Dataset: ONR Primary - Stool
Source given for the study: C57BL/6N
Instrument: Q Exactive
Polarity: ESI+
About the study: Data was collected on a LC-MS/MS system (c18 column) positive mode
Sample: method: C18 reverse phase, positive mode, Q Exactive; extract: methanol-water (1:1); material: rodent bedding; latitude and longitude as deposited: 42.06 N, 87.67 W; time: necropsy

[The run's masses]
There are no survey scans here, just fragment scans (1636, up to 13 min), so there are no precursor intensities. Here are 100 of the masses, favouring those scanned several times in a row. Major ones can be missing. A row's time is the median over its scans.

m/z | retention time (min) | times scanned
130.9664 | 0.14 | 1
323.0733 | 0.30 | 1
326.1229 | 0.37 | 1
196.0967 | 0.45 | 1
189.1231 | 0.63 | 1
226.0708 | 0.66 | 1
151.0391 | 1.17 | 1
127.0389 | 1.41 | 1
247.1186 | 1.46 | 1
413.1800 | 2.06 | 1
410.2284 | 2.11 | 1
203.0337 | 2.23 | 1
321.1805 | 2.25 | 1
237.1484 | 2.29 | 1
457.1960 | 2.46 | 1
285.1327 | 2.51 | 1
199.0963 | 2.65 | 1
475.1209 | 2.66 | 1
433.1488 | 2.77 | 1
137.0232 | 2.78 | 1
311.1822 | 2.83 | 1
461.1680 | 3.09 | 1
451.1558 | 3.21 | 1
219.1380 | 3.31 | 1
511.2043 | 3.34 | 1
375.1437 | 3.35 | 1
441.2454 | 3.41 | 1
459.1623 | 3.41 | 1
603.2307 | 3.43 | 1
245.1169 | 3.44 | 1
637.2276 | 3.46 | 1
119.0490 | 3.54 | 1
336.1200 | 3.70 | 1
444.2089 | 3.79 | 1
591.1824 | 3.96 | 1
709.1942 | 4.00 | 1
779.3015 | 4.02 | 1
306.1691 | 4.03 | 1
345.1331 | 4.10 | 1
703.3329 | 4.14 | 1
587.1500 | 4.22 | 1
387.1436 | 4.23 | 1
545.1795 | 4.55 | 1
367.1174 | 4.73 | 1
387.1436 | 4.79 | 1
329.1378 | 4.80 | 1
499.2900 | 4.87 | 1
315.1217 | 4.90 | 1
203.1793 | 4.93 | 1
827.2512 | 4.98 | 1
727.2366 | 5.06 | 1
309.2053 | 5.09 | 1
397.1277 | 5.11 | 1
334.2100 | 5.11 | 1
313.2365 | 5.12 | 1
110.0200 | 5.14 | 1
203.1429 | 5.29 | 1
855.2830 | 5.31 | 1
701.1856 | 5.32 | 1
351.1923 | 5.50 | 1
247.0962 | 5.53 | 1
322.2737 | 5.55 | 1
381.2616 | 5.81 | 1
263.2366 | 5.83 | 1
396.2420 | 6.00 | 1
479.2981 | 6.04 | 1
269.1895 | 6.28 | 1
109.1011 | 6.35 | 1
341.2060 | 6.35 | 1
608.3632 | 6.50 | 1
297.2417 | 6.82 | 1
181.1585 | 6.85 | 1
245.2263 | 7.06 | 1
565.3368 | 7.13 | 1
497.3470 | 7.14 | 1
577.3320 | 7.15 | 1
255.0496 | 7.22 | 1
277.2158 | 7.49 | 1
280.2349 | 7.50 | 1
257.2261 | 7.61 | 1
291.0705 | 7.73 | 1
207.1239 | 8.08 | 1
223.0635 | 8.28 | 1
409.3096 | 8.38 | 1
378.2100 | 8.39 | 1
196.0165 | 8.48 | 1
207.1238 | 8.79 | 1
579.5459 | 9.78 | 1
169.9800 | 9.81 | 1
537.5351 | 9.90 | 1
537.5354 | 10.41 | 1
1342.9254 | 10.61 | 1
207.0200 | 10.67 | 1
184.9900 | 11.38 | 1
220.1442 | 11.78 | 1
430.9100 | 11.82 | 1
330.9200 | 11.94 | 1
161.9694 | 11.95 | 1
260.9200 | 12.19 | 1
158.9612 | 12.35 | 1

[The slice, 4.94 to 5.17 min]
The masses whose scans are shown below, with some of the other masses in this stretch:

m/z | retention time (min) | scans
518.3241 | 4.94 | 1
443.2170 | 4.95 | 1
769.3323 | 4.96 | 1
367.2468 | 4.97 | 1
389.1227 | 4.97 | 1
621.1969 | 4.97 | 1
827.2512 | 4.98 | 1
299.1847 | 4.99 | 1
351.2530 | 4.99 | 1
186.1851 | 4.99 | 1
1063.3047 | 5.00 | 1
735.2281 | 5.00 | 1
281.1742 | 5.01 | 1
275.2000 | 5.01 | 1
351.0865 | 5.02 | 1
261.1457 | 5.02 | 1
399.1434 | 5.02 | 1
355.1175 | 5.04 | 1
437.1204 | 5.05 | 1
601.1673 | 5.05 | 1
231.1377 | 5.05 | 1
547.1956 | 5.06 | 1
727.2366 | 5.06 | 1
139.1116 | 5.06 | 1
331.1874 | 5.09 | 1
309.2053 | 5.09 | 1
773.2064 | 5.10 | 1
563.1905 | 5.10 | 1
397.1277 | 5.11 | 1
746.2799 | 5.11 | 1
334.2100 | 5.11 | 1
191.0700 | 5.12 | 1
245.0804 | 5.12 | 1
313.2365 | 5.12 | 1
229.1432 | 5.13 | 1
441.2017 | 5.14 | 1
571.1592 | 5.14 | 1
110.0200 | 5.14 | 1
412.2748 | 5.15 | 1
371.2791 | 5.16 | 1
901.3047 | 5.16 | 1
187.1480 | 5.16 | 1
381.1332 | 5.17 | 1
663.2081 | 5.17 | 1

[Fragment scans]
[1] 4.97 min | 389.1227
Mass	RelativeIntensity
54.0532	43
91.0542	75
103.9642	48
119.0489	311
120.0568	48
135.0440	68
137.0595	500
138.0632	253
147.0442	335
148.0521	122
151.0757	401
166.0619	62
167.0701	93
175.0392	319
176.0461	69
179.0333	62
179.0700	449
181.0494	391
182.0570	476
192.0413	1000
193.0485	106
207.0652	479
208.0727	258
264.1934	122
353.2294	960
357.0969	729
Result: Ion C20H21O8+, likely [M+H]+ of C20H20O8; structure open.
Peak assignments:
m/z 91.0542 C7H7+
m/z 119.0489 C8H7O+
m/z 135.0440 C8H7O2+
m/z 137.0595 C8H9O2+
m/z 147.0442 C9H7O2+
m/z 148.0521 C9H8O2+•
m/z 151.0757 C9H11O2+
m/z 167.0701 C9H11O3+
m/z 175.0392 C10H7O3+
m/z 179.0333 C9H7O4+
m/z 179.0700 C10H11O3+
m/z 181.0494 C9H9O4+
m/z 182.0570 C9H10O4+•
m/z 192.0413 C10H8O4+•
m/z 193.0485 C10H9O4+
m/z 207.0652 C11H11O4+
m/z 208.0727 C11H12O4+•
m/z 357.0969 C19H17O7+ loss of CH4O

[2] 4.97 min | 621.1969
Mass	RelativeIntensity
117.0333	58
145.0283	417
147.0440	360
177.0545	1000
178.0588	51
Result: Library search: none. Ranked ion formulas (unconfirmed): C34H29N4O8+ 0.10.

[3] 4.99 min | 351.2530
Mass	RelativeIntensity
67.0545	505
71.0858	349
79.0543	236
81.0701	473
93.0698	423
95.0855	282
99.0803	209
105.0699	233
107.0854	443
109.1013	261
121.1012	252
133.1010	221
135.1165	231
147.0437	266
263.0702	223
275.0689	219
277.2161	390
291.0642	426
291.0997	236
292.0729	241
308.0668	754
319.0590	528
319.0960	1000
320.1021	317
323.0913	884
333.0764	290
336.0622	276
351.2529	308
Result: Best ion formula, uncertain: C21H35O4+.

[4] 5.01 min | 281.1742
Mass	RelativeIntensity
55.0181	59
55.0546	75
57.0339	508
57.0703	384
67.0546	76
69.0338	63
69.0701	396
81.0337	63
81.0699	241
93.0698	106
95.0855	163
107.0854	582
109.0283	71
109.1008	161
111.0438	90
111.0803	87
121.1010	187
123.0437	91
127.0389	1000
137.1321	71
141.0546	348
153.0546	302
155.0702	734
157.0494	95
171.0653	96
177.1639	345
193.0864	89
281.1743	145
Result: The ion is C16H25O4+.
Peak assignments:
m/z 55.0181 C3H3O+
m/z 55.0546 C4H7+
m/z 57.0339 C3H5O+
m/z 57.0703 C4H9+
m/z 67.0546 C5H7+
m/z 69.0338 C4H5O+
m/z 69.0701 C5H9+
m/z 81.0337 C5H5O+
m/z 81.0699 C6H9+
m/z 93.0698 C7H9+
m/z 95.0855 C7H11+
m/z 107.0854 C8H11+
m/z 109.0283 C6H5O2+
m/z 109.1008 C8H13+
m/z 111.0438 C6H7O2+
m/z 111.0803 C7H11O+
m/z 121.1010 C9H13+
m/z 123.0437 C7H7O2+
m/z 127.0389 C6H7O3+
m/z 137.1321 C10H17+
m/z 141.0546 C7H9O3+
m/z 153.0546 C8H9O3+
m/z 155.0702 C8H11O3+
m/z 157.0494 C7H9O4+
m/z 171.0653 C8H11O4+
m/z 177.1639 C13H21+
m/z 193.0864 C11H13O3+ loss of C5H12O
m/z 281.1743 precursor

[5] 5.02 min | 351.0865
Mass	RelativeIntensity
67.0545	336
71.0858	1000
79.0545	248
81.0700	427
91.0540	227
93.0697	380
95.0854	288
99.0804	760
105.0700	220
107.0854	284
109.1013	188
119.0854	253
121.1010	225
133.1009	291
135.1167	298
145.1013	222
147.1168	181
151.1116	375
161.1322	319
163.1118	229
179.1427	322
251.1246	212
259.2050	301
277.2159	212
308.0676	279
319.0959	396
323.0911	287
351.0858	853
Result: Best ion formula, uncertain: C20H15O6+. This scan alone may not settle the call.

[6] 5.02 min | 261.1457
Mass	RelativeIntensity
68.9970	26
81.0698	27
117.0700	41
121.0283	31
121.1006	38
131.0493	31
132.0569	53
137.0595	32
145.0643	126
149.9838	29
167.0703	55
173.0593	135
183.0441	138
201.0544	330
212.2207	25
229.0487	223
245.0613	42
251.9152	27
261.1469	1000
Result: Best ion formula, uncertain: C14H22NaO3+. This ion alone may not settle the call.

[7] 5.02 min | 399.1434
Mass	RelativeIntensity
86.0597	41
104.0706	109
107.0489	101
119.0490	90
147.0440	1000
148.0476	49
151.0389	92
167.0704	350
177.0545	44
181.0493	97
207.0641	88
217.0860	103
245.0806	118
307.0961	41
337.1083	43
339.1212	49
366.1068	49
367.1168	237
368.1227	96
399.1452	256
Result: Best ion formula, uncertain: C22H23O7+.
Peak assignments:
m/z 107.0489 C7H7O+
m/z 119.0490 C8H7O+
m/z 147.0440 C9H7O2+
m/z 151.0389 C8H7O3+
m/z 167.0704 C9H11O3+
m/z 177.0545 C10H9O3+
m/z 181.0493 C9H9O4+
m/z 207.0641 C11H11O4+
m/z 217.0860 C13H13O3+
m/z 245.0806 C14H13O4+
m/z 307.0961 C19H15O4+ loss of C3H8O3
m/z 339.1212 C20H19O5+ loss of C2H4O2
m/z 367.1168 C21H19O6+ loss of CH4O
m/z 399.1452 precursor

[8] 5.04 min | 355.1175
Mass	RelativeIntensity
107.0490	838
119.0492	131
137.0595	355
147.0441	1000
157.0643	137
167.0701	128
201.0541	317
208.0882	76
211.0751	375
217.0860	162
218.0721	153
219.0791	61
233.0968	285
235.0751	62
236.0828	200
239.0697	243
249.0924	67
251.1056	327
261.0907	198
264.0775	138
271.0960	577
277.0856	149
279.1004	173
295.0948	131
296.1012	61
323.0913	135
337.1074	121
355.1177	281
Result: The ion is C20H19O6+.
Peak assignments:
m/z 107.0490 C7H7O+
m/z 119.0492 C8H7O+
m/z 137.0595 C8H9O2+
m/z 147.0441 C9H7O2+
m/z 157.0643 C11H9O+
m/z 167.0701 C9H11O3+
m/z 201.0541 C12H9O3+
m/z 211.0751 C14H11O2+
m/z 217.0860 C13H13O3+
m/z 218.0721 C16H10O+•
m/z 233.0968 C17H13O+
m/z 235.0751 C16H11O2+
m/z 236.0828 C16H12O2+•
m/z 239.0697 C15H11O3+
m/z 251.1056 C17H15O2+
m/z 261.0907 C18H13O2+ loss of C2H6O4
m/z 264.0775 C17H12O3+•
m/z 271.0960 C16H15O4+ loss of C4H4O2
m/z 277.0856 C18H13O3+ loss of C2H6O3
m/z 279.1004 C18H15O3+ loss of C2H4O3
m/z 323.0913 C19H15O5+ loss of CH4O
m/z 337.1074 C20H17O5+ loss of H2O
m/z 355.1177 precursor

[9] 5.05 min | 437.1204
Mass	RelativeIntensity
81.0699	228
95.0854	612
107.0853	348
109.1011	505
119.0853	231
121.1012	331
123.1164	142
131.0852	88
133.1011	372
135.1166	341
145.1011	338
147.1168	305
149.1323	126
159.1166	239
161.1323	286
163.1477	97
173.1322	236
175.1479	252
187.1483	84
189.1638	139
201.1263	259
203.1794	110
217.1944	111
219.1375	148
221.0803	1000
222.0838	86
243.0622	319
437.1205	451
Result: Best ion formula, uncertain: C22H22NaO8+. This ion alone may not settle the call.
Peak assignments:
m/z 81.0699 C6H9+
m/z 95.0854 C7H11+
m/z 107.0853 C8H11+
m/z 109.1011 C8H13+
m/z 119.0853 C9H11+
m/z 121.1012 C9H13+
m/z 123.1164 C9H15+
m/z 131.0852 C10H11+
m/z 133.1011 C10H13+
m/z 135.1166 C10H15+
m/z 145.1011 C11H13+
m/z 147.1168 C11H15+
m/z 149.1323 C11H17+
m/z 159.1166 C12H15+
m/z 161.1323 C12H17+
m/z 173.1322 C13H17+
m/z 187.1483 C14H19+
m/z 201.1263 C14H17O+
m/z 219.1375 C14H19O2+
m/z 221.0803 C12H13O4+
m/z 243.0622 C12H12NaO4+
m/z 437.1205 precursor

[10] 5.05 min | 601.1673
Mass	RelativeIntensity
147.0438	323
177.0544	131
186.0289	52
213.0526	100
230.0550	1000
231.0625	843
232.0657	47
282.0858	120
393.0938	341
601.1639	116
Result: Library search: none. Ranked ion formulas (unconfirmed): C31H30NaO11+ 0.37.

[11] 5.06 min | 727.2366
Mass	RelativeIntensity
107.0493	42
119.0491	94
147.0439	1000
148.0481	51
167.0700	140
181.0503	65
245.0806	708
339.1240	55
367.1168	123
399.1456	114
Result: Ion C40H39O13+, likely [M+H]+ of C40H38O13; structure open.
Chance of each structure for C40H38O13 [M+H]+:
COc1cc(C2OC(c3cc(OC)c(O)c(OC)c3)C(COC(=O)C=Cc3ccc(O)cc3)C2COC(=O)C=Cc2ccc(O)cc2)cc(C=O)c1O: 0.10
other: 0.90
Peak assignments:
m/z 107.0493 C7H7O+
m/z 119.0491 C8H7O+
m/z 147.0439 C9H7O2+
m/z 167.0700 C9H11O3+
m/z 181.0503 C9H9O4+
m/z 245.0806 C14H13O4+
m/z 367.1168 C21H19O6+

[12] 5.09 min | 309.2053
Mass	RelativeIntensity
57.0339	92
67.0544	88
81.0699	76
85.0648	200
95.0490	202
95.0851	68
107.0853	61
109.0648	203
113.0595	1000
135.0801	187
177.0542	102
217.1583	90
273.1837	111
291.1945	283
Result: The ion is C18H29O4+.
Peak assignments:
m/z 57.0339 C3H5O+
m/z 67.0544 C5H7+
m/z 81.0699 C6H9+
m/z 85.0648 C5H9O+
m/z 95.0490 C6H7O+
m/z 95.0851 C7H11+
m/z 107.0853 C8H11+
m/z 109.0648 C7H9O+
m/z 113.0595 C6H9O2+
m/z 135.0801 C9H11O+
m/z 217.1583 C15H21O+ loss of C3H8O3
m/z 273.1837 C18H25O2+ loss of 2 H2O
m/z 291.1945 C18H27O3+ loss of H2O

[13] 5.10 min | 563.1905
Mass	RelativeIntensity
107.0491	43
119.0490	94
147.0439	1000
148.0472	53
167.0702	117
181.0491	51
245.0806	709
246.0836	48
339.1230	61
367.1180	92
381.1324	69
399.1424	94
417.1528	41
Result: The ion is C31H31O10+.
Chance of each structure for C31H30O10 [M+H]+:
COC(=O)C=Cc1cc(OC)c2c(c1)C(COC(=O)C=Cc1ccc(O)cc1)C(c1cc(OC)c(O)c(OC)c1)O2 (in silico): 0.08
COc1cc(C=C(C=O)C(=Cc2cc(OC)c(O)c(OC)c2)COC(=O)C=Cc2ccc(O)cc2)cc(OC)c1O (in silico): 0.06
other: 0.86
Peak assignments:
m/z 107.0491 C7H7O+
m/z 119.0490 C8H7O+
m/z 147.0439 C9H7O2+
m/z 167.0702 C9H11O3+
m/z 181.0491 C9H9O4+
m/z 245.0806 C14H13O4+
m/z 339.1230 C20H19O5+
m/z 367.1180 C21H19O6+
m/z 381.1324 C22H21O6+
m/z 399.1424 C22H23O7+
m/z 417.1528 C22H25O8+

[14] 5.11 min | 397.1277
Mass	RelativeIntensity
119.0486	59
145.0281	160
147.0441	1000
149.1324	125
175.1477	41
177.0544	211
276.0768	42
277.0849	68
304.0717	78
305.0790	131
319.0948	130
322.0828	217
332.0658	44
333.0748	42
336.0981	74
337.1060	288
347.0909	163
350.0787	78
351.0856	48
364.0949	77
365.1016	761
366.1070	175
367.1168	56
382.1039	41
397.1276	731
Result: The ion is C22H21O7+.
Peak assignments:
m/z 119.0486 C8H7O+
m/z 145.0281 C9H5O2+
m/z 147.0441 C9H7O2+
m/z 177.0544 C10H9O3+
m/z 277.0849 C18H13O3+
m/z 322.0828 C19H14O5+•
m/z 333.0748 C20H13O5+
m/z 337.1060 C20H17O5+ loss of C2H4O2
m/z 347.0909 C21H15O5+
m/z 351.0856 C20H15O6+ loss of C2H6O
m/z 365.1016 C21H17O6+ loss of CH4O
m/z 367.1168 C21H19O6+ loss of CH2O
m/z 397.1276 precursor

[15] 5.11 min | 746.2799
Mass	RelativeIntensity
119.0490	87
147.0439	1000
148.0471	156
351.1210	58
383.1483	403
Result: Ion C40H44NO13+, likely [M+NH4]+ of C40H40O13; structure open.
Peak assignments:
m/z 119.0490 C8H7O+
m/z 147.0439 C9H7O2+
m/z 383.1483 C22H23O6+

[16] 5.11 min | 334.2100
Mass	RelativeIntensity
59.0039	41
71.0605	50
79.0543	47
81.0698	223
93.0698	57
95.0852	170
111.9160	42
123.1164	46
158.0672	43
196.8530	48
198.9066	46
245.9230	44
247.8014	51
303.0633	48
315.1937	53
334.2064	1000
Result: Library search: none. No confident formula. By mass alone: 123.1164 C9H15+, 95.0852 C7H11+, 93.0698 C7H9+, 81.0698 C6H9+, 79.0543 C6H7+, 71.0605 C3H7N2+.

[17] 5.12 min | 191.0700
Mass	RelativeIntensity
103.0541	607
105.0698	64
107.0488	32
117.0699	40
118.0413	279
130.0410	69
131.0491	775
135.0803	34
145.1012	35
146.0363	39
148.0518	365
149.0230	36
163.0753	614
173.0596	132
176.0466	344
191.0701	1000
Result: The ion is C11H11O3+.
Peak assignments:
m/z 103.0541 C8H7+ loss of C3H4O3
m/z 105.0698 C8H9+ loss of C3H2O3
m/z 107.0488 C7H7O+ loss of C4H4O2
m/z 117.0699 C9H9+ loss of C2H2O3
m/z 118.0413 C8H6O+•
m/z 131.0491 C9H7O+ loss of C2H4O2
m/z 135.0803 C9H11O+ loss of C2O2
m/z 148.0518 C9H8O2+•
m/z 149.0230 C8H5O3+ loss of C3H6
m/z 163.0753 C10H11O2+ loss of CO
m/z 173.0596 C11H9O2+ loss of H2O
m/z 176.0466 C10H8O3+•
m/z 191.0701 precursor

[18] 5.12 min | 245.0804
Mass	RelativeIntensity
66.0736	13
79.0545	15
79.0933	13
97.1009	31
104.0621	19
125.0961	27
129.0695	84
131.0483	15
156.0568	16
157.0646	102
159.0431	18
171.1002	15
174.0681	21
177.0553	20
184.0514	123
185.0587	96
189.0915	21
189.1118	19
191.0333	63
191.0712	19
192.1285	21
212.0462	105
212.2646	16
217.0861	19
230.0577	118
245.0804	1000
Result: The ion is C14H13O4+.
Peak assignments:
m/z 79.0545 C6H7+
m/z 104.0621 C8H8+•
m/z 129.0695 C10H9+
m/z 131.0483 C9H7O+
m/z 156.0568 C11H8O+•
m/z 157.0646 C11H9O+ loss of C3H4O3
m/z 159.0431 C10H7O2+ loss of C4H6O2
m/z 174.0681 C11H10O2+•
m/z 177.0553 C10H9O3+ loss of C4H4O
m/z 184.0514 C12H8O2+•
m/z 185.0587 C12H9O2+ loss of C2H4O2
m/z 189.0915 C12H13O2+ loss of C2O2
m/z 191.0333 C10H7O4+ loss of C4H6
m/z 212.0462 C13H8O3+•
m/z 217.0861 C13H13O3+ loss of CO
m/z 230.0577 C13H10O4+•
m/z 245.0804 precursor

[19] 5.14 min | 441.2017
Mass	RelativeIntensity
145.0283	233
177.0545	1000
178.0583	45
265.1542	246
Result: C24H28N2O6, [M+H]+: Diferuloyl putrescine or an isomer (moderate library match). COc1cc(C=CC(=O)NCCCCNC(=O)C=Cc2ccc(O)c(OC)c2)ccc1O. Compound class: Benzenoids / Phenols.
Peak assignments:
m/z 145.0283 C9H5O2+
m/z 177.0545 C10H9O3+
m/z 265.1542 C14H21N2O3+

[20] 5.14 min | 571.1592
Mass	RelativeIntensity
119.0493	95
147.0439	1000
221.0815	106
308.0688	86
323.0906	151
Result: Best ion formula, uncertain: C32H27O10+.
Peak assignments:
m/z 119.0493 C8H7O+
m/z 147.0439 C9H7O2+
m/z 221.0815 C12H13O4+
m/z 323.0906 C19H15O5+

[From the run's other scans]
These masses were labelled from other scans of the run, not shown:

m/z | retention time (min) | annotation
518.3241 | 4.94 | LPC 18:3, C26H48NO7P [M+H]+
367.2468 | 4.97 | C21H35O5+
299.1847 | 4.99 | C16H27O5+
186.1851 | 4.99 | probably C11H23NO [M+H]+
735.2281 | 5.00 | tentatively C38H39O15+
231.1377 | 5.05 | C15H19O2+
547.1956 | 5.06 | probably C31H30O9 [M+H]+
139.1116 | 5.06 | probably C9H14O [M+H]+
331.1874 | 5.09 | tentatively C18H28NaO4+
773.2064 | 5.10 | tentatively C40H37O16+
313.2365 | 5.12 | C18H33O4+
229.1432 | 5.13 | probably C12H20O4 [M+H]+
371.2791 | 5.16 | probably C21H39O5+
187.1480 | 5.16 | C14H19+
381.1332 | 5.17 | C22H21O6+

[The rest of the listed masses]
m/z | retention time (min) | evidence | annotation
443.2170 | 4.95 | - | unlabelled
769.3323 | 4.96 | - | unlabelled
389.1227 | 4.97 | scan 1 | probably C20H20O8 [M+H]+
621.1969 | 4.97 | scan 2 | unlabelled
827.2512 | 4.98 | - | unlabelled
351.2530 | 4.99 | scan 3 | tentatively C21H35O4+
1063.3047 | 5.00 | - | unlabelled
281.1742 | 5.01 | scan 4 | C16H25O4+
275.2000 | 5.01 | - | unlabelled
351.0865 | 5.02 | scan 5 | tentatively C20H15O6+
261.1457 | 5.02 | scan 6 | tentatively C14H22NaO3+
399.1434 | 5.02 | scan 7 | tentatively C22H23O7+
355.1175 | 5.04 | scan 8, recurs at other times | C20H19O6+ (perhaps background, or a peak's tail)
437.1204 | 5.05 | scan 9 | tentatively C22H22NaO8+
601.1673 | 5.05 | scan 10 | unlabelled
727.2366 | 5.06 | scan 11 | probably C40H38O13 [M+H]+
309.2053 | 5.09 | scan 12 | C18H29O4+
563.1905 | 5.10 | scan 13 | C31H31O10+
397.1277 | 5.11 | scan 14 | C22H21O7+
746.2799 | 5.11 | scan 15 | probably C40H40O13 [M+NH4]+
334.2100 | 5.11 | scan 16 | unlabelled
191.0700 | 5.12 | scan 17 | C11H11O3+
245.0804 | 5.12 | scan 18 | C14H13O4+
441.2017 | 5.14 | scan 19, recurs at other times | tentatively Diferuloyl putrescine or an isomer, C24H28N2O6 [M+H]+ (perhaps background, or a peak's tail)
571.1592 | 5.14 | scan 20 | tentatively C32H27O10+
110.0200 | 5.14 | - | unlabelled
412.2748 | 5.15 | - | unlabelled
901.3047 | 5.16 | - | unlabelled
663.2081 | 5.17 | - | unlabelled